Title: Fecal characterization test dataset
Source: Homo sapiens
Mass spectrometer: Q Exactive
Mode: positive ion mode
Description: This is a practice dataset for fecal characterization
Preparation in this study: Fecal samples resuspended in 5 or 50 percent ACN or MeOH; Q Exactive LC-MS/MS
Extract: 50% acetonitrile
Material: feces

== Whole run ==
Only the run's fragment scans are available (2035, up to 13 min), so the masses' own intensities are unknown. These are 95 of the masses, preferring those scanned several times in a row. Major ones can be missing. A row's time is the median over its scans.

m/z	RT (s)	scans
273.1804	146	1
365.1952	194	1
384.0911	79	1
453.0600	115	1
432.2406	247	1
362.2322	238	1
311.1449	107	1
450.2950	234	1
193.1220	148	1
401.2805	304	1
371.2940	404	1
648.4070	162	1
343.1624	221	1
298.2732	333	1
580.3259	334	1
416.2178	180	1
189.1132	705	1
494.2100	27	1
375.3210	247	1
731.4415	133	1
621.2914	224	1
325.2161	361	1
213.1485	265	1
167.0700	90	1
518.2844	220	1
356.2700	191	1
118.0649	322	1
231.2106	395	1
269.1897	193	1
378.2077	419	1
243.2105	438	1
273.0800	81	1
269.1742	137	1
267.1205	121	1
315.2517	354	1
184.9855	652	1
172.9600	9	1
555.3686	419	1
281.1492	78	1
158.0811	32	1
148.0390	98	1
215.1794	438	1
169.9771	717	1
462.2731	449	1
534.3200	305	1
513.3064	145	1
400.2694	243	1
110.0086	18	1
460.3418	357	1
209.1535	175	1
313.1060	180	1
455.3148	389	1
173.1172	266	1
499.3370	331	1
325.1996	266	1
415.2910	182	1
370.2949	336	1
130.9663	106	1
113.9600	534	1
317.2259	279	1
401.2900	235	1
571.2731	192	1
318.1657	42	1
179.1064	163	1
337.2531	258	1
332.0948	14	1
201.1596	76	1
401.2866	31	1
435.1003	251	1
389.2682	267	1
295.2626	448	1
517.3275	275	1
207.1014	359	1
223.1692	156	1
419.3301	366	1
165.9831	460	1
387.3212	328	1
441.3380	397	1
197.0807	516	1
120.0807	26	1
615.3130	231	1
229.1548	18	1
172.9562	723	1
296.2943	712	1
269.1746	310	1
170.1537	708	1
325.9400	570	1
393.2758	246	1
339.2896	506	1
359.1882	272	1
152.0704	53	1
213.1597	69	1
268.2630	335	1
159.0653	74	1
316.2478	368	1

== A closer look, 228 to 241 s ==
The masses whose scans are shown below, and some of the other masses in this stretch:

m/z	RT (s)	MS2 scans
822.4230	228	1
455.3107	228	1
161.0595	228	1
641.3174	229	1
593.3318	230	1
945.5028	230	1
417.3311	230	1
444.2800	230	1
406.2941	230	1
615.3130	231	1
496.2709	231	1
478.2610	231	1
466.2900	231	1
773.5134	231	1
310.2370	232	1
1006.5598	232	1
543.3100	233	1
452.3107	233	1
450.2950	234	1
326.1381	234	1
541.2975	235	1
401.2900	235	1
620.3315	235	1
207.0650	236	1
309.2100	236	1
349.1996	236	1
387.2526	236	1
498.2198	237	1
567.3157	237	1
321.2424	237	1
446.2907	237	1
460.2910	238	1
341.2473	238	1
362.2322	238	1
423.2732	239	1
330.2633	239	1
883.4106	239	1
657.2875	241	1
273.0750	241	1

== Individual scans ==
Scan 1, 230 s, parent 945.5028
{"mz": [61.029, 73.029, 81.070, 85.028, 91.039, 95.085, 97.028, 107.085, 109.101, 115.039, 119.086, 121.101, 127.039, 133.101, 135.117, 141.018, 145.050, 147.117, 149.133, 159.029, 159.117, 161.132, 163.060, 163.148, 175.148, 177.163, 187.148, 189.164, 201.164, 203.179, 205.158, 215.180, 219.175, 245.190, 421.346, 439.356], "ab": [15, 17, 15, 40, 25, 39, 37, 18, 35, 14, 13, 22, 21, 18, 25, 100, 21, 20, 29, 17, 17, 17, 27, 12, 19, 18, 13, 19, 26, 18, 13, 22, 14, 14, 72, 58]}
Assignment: Ion C47H77O19+, likely [M+H]+ of C47H76O19; structure open.
Possible structures for C47H76O19 [M+H]+ (probability):
0.15 Kudzusaponin SA2, CC1(C)CC2C3=CCC4C5(C)CCC(OC6OC(C(=O)O)C(O)C(O)C6OC6OC(CO)C(O)C(O)C6O)C(C)(CO)C5CCC4(C)C3(C)CCC2(C)C(OC2OCC(O)C(O)C2O)C1O
0.85 other
Peak assignments:
61.029 = C2H5O2+
73.029 = C3H5O2+
81.070 = C6H9+
85.028 = C4H5O2+
91.039 = C3H7O3+
95.085 = C7H11+
97.028 = C5H5O2+
107.085 = C8H11+
109.101 = C8H13+
115.039 = C5H7O3+
119.086 = C9H11+
121.101 = C9H13+
127.039 = C6H7O3+
133.101 = C10H13+
135.117 = C10H15+
141.018 = C6H5O4+
145.050 = C6H9O4+
147.117 = C11H15+
149.133 = C11H17+
159.029 = C6H7O5+
159.117 = C12H15+
161.132 = C12H17+
163.060 = C6H11O5+
163.148 = C12H19+
175.148 = C13H19+
177.163 = C13H21+
187.148 = C14H19+
189.164 = C14H21+
201.164 = C15H21+
203.179 = C15H23+
205.158 = C14H21O+
215.180 = C16H23+
219.175 = C15H23O+
245.190 = C17H25O+
421.346 = C30H45O+
439.356 = C30H47O2+

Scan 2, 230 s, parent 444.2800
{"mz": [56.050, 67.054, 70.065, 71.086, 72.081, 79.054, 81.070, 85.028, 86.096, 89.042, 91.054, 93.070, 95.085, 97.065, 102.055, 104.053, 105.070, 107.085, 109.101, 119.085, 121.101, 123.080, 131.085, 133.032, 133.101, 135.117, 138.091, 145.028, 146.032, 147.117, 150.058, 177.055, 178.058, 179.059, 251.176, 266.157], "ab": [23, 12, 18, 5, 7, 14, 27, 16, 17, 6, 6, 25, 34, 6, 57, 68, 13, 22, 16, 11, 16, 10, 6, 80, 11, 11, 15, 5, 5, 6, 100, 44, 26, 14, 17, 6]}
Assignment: Low-mass fragments fit 147.117 C11H15+, 138.091 C8H12NO+, 135.117 C10H15+, 133.101 C10H13+, 131.085 C10H11+, 123.080 C8H11O+, 121.101 C9H13+, 119.085 C9H11+, 109.101 C8H13+, 107.085 C8H11+, 105.070 C8H9+, 102.055 C4H8NO2+, 97.065 C6H9O+, 95.085 C7H11+, 93.070 C7H9+, 91.054 C7H7+, 86.096 C5H12N+, 85.028 C4H5O2+, 81.070 C6H9+, 79.054 C6H7+, 72.081 C4H10N+, 70.065 C4H8N+, 67.054 C5H7+, 56.050 C3H6N+.

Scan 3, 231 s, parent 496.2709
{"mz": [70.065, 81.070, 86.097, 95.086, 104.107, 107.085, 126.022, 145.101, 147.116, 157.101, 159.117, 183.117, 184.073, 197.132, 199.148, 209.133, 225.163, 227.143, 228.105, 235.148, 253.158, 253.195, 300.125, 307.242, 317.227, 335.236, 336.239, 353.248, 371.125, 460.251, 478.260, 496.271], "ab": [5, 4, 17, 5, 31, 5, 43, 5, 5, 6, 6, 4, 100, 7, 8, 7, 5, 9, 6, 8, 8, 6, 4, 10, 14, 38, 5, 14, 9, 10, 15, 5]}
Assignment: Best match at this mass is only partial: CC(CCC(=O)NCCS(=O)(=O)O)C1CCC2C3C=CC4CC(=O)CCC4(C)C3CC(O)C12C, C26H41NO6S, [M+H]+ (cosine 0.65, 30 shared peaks). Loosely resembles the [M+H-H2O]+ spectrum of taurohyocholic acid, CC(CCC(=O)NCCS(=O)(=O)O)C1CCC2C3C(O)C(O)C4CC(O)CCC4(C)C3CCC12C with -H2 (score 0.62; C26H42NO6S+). Formula candidates: C26H42NO6S+ 0.64. Under C26H42NO6S+: fragments: 478.260 C26H40NO5S+, 460.251 C26H38NO4S+, 353.248 C24H33O2+, 335.236 C24H31O+, 317.227 C24H29+, 307.242 C23H31+, 253.195 C19H25+, 253.158 C18H21O+, 235.148 C18H19+, 228.105 C11H18NO2S+, 227.143 C16H19O+, 225.163 C17H21+, 209.133 C16H17+, 199.148 C15H19+, 197.132 C15H17+, 183.117 C14H15+, 159.117 C12H15+, 157.101 C12H13+, 147.116 C11H15+, 145.101 C11H13+, 126.022 C2H8NO3S+, 107.085 C8H11+, 104.107 C5H14NO+, 95.086 C7H11+, 86.097 C5H12N+, 81.070 C6H9+, 70.065 C4H8N+. Neutral losses: H2O to 478.260, 2 H2O to 460.251.

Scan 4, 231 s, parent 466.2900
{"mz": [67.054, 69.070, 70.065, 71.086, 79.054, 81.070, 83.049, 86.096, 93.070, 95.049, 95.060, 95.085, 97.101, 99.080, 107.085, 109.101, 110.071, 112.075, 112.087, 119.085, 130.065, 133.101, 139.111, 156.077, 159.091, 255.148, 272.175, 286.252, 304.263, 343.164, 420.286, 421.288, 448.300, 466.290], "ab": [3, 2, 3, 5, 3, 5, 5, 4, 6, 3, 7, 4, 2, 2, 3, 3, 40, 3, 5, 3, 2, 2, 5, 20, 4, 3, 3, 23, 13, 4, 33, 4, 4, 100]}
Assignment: Best ion formula, uncertain: C24H40N3O6+.
Peak assignments:
67.054 = C5H7+
69.070 = C5H9+
70.065 = C4H8N+
71.086 = C5H11+
79.054 = C6H7+
81.070 = C6H9+
83.049 = C5H7O+
86.096 = C5H12N+
93.070 = C7H9+
95.049 = C6H7O+
95.060 = C5H7N2+
95.085 = C7H11+
97.101 = C7H13+
99.080 = C6H11O+
107.085 = C8H11+
109.101 = C8H13+
110.071 = C5H8N3+
112.087 = C5H10N3+
119.085 = C9H11+
130.065 = C9H8N+
133.101 = C10H13+
139.111 = C9H15O+
156.077 = C6H10N3O2+
159.091 = C10H11N2+
255.148 = C16H19N2O+
272.175 = C16H22N3O+
286.252 = C20H32N+
304.263 = C20H34NO+
420.286 = C23H38N3O4+ (loss of CH2O2)
466.290 = precursor

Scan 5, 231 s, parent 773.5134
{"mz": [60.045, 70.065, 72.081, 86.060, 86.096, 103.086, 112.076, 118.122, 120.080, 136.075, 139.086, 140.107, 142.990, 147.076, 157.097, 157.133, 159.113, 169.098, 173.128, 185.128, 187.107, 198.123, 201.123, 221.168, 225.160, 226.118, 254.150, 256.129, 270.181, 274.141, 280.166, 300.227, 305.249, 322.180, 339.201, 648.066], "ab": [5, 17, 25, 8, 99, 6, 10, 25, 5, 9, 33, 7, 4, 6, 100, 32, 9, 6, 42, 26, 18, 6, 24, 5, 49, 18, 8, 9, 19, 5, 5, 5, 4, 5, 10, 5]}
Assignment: Best ion formula, uncertain: C36H69N8O10+.
Peak assignments:
60.045 = C2H6NO+
70.065 = C4H8N+
72.081 = C4H10N+
86.060 = C4H8NO+
86.096 = C5H12N+
103.086 = C4H11N2O+
112.076 = C6H10NO+
118.122 = C6H16NO+
120.080 = C8H10N+
136.075 = C8H10NO+
139.086 = C7H11N2O+
140.107 = C8H14NO+
147.076 = C5H11N2O3+
157.097 = C7H13N2O2+
157.133 = C8H17N2O+
159.113 = C7H15N2O2+
169.098 = C8H13N2O2+
173.128 = C8H17N2O2+
185.128 = C9H17N2O2+
187.107 = C8H15N2O3+
198.123 = C9H16N3O2+
201.123 = C9H17N2O3+
225.160 = C12H21N2O2+
226.118 = C10H16N3O3+
254.150 = C12H20N3O3+
256.129 = C11H18N3O4+
270.181 = C13H24N3O3+
280.166 = C14H22N3O3+
300.227 = C15H30N3O3+
305.249 = C20H33O2+
322.180 = C21H24NO2+
339.201 = C15H31O8+

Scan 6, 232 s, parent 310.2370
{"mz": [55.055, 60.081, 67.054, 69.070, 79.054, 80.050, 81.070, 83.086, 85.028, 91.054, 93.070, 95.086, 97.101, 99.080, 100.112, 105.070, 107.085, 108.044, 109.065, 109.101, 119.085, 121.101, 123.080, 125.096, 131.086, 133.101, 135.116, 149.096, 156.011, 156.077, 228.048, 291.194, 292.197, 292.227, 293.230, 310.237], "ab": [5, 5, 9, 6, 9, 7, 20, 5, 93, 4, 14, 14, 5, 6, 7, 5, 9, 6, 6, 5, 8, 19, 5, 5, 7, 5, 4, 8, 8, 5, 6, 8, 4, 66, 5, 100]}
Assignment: A weak lead: CAR 11:1, C18H33NO4, [M+H-H2O]+.
Peak assignments:
55.055 = C4H7+
60.081 = C3H10N+
67.054 = C5H7+
69.070 = C5H9+
79.054 = C6H7+
80.050 = C5H6N+
81.070 = C6H9+
83.086 = C6H11+
85.028 = C4H5O2+
91.054 = C7H7+
93.070 = C7H9+
95.086 = C7H11+
97.101 = C7H13+
99.080 = C6H11O+
100.112 = C6H14N+
105.070 = C8H9+
107.085 = C8H11+
108.044 = C6H6NO+
109.065 = C7H9O+
109.101 = C8H13+
119.085 = C9H11+
121.101 = C9H13+
123.080 = C8H11O+
125.096 = C8H13O+
131.086 = C10H11+
133.101 = C10H13+
135.116 = C10H15+
149.096 = C10H13O+
292.227 = C18H30NO2+ (loss of H2O)
310.237 = precursor

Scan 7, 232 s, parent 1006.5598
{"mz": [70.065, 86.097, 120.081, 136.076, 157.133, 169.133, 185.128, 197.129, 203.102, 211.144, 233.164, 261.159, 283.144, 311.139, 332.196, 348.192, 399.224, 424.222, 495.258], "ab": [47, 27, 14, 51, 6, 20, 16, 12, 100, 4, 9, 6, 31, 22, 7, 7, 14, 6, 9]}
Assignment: Best ion formula, uncertain: C51H76N9O12+.
Peak assignments:
70.065 = C4H8N+
86.097 = C5H12N+
120.081 = C8H10N+
136.076 = C8H10NO+
157.133 = C8H17N2O+
169.133 = C9H17N2O+
185.128 = C9H17N2O2+
197.129 = C10H17N2O2+
203.102 = C8H15N2O4+
211.144 = C11H19N2O2+
261.159 = C15H21N2O2+
283.144 = C17H19N2O2+
311.139 = C18H19N2O3+
424.222 = C24H30N3O4+

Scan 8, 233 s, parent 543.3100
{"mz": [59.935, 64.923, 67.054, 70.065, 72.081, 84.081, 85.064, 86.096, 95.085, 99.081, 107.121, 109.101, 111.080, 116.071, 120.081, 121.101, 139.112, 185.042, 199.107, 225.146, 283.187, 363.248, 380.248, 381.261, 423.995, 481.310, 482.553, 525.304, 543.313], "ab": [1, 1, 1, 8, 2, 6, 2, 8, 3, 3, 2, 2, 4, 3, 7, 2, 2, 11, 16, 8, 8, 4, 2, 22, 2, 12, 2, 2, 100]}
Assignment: Formula candidates: C27H47N2O7S+ 0.29. Neutral losses: C6H12O6 to 363.248. Low-mass fragments fit 139.112 C9H15O+, 121.101 C9H13+, 120.081 C8H10N+, 116.071 C5H10NO2+, 111.080 C7H11O+, 109.101 C8H13+, 99.081 C6H11O+, 95.085 C7H11+, 86.096 C5H12N+, 85.064 C5H9O+, 84.081 C5H10N+, 72.081 C4H10N+, 70.065 C4H8N+, 67.054 C5H7+.

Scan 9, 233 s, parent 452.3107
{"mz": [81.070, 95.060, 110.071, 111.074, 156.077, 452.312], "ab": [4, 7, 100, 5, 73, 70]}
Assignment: Formula candidates: C24H42N3O5+ 0.55. The first would be C24H41N3O5 as [M+H]+. Under C24H42N3O5+: peaks explained: 156.077 C6H10N3O2+, 110.071 C5H8N3+, 95.060 C5H7N2+, 81.070 C6H9+.

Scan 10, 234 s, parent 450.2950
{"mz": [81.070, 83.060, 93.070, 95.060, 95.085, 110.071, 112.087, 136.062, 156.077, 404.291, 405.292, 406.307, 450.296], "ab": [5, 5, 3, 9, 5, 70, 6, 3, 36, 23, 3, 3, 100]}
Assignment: Best ion formula, uncertain: C24H40N3O5+.
Peak assignments:
81.070 = C6H9+
83.060 = C4H7N2+
93.070 = C7H9+
95.060 = C5H7N2+
95.085 = C7H11+
110.071 = C5H8N3+
112.087 = C5H10N3+
156.077 = C6H10N3O2+
404.291 = C23H38N3O3+ (loss of CH2O2)
406.307 = C23H40N3O3+ (loss of CO2)
450.296 = precursor

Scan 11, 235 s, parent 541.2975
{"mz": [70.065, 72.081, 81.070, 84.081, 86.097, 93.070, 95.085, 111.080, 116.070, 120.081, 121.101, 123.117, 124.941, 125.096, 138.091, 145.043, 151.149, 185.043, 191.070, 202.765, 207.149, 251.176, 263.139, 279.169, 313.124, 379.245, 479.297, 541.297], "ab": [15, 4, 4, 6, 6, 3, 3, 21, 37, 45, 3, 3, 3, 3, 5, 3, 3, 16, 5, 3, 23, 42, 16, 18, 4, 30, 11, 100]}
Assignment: Neutral losses: C6H10O5 to 379.245. Low-mass fragments fit 125.096 C8H13O+, 123.117 C9H15+, 121.101 C9H13+, 120.081 C8H10N+, 116.070 C5H10NO2+, 111.080 C7H11O+, 95.085 C7H11+, 93.070 C7H9+, 86.097 C5H12N+, 84.081 C5H10N+, 81.070 C6H9+, 72.081 C4H10N+, 70.065 C4H8N+.

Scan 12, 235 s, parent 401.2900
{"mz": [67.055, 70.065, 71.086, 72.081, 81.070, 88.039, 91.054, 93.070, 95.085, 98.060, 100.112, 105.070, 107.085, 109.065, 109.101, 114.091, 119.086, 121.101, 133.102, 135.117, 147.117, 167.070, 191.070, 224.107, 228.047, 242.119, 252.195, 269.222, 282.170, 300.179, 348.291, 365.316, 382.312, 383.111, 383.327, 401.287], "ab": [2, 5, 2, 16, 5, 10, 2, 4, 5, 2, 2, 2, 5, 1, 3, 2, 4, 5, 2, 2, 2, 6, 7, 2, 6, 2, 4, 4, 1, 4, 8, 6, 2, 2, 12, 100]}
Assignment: Low-mass fragments fit 147.117 C11H15+, 135.117 C10H15+, 133.102 C10H13+, 121.101 C9H13+, 119.086 C9H11+, 114.091 C6H12NO+, 109.101 C8H13+, 109.065 C7H9O+, 107.085 C8H11+, 105.070 C8H9+, 100.112 C6H14N+, 98.060 C5H8NO+, 95.085 C7H11+, 93.070 C7H9+, 91.054 C7H7+, 88.039 C3H6NO2+, 81.070 C6H9+, 72.081 C4H10N+, 71.086 C5H11+, 70.065 C4H8N+, 67.055 C5H7+.

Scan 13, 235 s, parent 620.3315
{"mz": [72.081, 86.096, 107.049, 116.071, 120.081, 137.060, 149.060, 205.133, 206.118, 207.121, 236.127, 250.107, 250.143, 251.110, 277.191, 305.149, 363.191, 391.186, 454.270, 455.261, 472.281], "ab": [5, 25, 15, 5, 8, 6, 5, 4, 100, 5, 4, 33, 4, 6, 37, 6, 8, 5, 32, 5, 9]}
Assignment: Formula candidates: C35H46N3O7+ 0.09. Low-mass fragments fit 120.081 C8H10N+, 107.049 C7H7O+, 86.096 C5H12N+, 72.081 C4H10N+.

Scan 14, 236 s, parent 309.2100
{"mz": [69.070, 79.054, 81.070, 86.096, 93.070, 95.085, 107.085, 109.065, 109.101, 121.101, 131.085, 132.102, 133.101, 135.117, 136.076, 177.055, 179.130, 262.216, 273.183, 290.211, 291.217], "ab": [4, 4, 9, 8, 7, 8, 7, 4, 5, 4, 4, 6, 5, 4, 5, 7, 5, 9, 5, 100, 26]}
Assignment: Low-mass fragments fit 133.101 C10H13+, 109.101 C8H13+, 107.085 C8H11+, 95.085 C7H11+, 93.070 C7H9+, 86.096 C5H12N+, 81.070 C6H9+.

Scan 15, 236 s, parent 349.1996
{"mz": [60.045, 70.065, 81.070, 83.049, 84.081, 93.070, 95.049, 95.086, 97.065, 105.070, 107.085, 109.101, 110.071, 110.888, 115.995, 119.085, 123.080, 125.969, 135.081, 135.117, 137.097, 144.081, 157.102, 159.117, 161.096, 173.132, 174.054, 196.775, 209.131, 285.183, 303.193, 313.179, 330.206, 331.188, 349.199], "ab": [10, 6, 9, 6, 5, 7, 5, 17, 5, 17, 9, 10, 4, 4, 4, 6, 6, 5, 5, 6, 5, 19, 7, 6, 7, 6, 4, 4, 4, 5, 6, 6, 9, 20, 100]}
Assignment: Formula candidates: C15H30ClN4O3+ 0.12. Neutral losses: H2O to 331.188, 2 H2O to 313.179, CH2O2 + H2O to 285.183. Low-mass fragments fit 159.117 C12H15+, 157.102 C12H13+, 144.081 C10H10N+, 137.097 C9H13O+, 135.117 C10H15+, 135.081 C9H11O+, 123.080 C8H11O+, 119.085 C9H11+, 110.071 C5H8N3+, 109.101 C8H13+, 107.085 C8H11+, 105.070 C8H9+, 97.065 C6H9O+, 95.086 C7H11+, 95.049 C6H7O+, 93.070 C7H9+, 84.081 C5H10N+, 83.049 C5H7O+, 81.070 C6H9+, 70.065 C4H8N+, 60.045 C2H6NO+.

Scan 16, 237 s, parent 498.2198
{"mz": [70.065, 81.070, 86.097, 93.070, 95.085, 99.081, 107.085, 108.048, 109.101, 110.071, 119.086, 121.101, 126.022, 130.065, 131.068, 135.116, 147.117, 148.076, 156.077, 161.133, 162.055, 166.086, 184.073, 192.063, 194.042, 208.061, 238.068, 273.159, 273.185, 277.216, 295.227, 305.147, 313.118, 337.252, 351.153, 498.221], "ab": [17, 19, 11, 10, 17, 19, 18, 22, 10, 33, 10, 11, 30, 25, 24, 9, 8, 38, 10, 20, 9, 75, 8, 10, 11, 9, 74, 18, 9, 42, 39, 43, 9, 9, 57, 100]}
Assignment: Formula candidates: C30H32N3O2S+ 0.22; C24H33N3NaO7+ 0.13. Low-mass fragments fit 161.133 C12H17+, 156.077 C6H10N3O2+, 147.117 C11H15+, 135.116 C10H15+, 130.065 C9H8N+, 121.101 C9H13+, 119.086 C9H11+, 110.071 C5H8N3+, 109.101 C8H13+, 107.085 C8H11+, 99.081 C6H11O+, 95.085 C7H11+, 93.070 C7H9+, 86.097 C5H12N+, 81.070 C6H9+, 70.065 C4H8N+.

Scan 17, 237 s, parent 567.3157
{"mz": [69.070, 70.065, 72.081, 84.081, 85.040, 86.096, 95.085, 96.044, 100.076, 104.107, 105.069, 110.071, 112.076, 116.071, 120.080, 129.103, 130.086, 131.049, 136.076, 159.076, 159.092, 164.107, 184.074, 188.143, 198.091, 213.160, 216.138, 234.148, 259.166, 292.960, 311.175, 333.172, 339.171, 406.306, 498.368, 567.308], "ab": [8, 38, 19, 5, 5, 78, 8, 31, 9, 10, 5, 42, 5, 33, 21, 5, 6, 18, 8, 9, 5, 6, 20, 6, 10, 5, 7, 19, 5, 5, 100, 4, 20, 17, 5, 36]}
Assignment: Low-mass fragments fit 159.076 C6H11N2O3+, 136.076 C8H10NO+, 130.086 C6H12NO2+, 120.080 C8H10N+, 116.071 C5H10NO2+, 112.076 C6H10NO+, 110.071 C5H8N3+, 104.107 C5H14NO+, 100.076 C5H10NO+, 96.044 C5H6NO+, 95.085 C7H11+, 86.096 C5H12N+, 72.081 C4H10N+, 70.065 C4H8N+, 69.070 C5H9+.

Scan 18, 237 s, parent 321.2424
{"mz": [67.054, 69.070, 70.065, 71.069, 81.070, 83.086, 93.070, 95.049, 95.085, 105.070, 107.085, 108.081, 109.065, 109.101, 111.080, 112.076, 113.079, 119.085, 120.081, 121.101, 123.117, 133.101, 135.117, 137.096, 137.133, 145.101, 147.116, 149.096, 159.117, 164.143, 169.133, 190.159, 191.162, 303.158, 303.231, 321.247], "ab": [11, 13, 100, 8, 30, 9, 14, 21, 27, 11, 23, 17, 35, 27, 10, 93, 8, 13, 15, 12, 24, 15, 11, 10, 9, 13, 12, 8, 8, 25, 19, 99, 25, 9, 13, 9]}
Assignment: Neutral losses: H2O to 303.231. Low-mass fragments fit 159.117 C12H15+, 149.096 C10H13O+, 147.116 C11H15+, 145.101 C11H13+, 137.133 C10H17+, 137.096 C9H13O+, 135.117 C10H15+, 133.101 C10H13+, 123.117 C9H15+, 121.101 C9H13+, 120.081 C8H10N+, 119.085 C9H11+, 112.076 C6H10NO+, 111.080 C7H11O+, 109.101 C8H13+, 109.065 C7H9O+, 108.081 C7H10N+, 107.085 C8H11+, 105.070 C8H9+, 95.085 C7H11+, 95.049 C6H7O+, 93.070 C7H9+, 83.086 C6H11+, 81.070 C6H9+, 70.065 C4H8N+, 69.070 C5H9+, 67.054 C5H7+.

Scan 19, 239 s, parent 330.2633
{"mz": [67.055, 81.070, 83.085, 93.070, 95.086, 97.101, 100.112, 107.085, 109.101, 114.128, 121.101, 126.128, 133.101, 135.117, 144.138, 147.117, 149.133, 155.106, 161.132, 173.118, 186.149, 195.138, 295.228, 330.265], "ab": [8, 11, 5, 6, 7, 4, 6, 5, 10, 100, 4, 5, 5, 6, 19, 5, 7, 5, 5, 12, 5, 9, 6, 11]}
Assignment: Best ion formula, uncertain: C18H36NO4+. A better scan would help confirm this.
Peak assignments:
67.055 = C5H7+
81.070 = C6H9+
83.085 = C6H11+
93.070 = C7H9+
95.086 = C7H11+
97.101 = C7H13+
100.112 = C6H14N+
107.085 = C8H11+
109.101 = C8H13+
114.128 = C7H16N+
121.101 = C9H13+
126.128 = C8H16N+
133.101 = C10H13+
135.117 = C10H15+
144.138 = C8H18NO+
147.117 = C11H15+
149.133 = C11H17+
155.106 = C9H15O2+
161.132 = C12H17+
173.118 = C9H17O3+
186.149 = C10H20NO2+
330.265 = precursor

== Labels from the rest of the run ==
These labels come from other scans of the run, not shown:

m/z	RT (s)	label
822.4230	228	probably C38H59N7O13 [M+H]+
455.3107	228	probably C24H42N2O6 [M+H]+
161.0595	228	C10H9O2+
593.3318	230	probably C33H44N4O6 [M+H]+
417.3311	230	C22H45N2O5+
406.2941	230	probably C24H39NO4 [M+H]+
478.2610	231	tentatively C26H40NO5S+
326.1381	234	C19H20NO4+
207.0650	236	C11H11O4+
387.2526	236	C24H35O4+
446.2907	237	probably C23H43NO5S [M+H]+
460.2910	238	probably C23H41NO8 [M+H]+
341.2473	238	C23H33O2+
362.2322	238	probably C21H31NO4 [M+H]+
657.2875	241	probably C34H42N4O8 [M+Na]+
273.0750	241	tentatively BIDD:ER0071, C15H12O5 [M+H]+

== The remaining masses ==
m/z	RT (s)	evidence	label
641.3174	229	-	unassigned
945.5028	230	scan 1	probably C47H76O19 [M+H]+
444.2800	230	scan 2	unassigned
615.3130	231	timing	probably [M+Na]+ of the molecule that gives 593.3318 (C33H44N4O6)
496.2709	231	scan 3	unassigned
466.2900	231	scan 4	tentatively C24H40N3O6+
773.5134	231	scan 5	tentatively C36H69N8O10+
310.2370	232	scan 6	tentatively CAR 11:1, C18H33NO4 [M+H-H2O]+
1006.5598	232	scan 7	tentatively C51H76N9O12+
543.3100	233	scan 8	unassigned
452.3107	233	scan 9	unassigned
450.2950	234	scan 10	tentatively C24H40N3O5+
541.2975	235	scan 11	unassigned
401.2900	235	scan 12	unassigned
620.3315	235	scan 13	unassigned
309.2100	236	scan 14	unassigned
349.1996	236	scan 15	unassigned
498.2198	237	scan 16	unassigned
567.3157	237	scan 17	unassigned
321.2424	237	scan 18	unassigned
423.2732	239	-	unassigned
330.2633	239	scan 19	tentatively C18H36NO4+
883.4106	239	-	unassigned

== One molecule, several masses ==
- At 230 s, 2 masses probably come from one molecule, C33H44N4O6: 593.3318 [M+H]+ and 615.3130 [M+Na]+.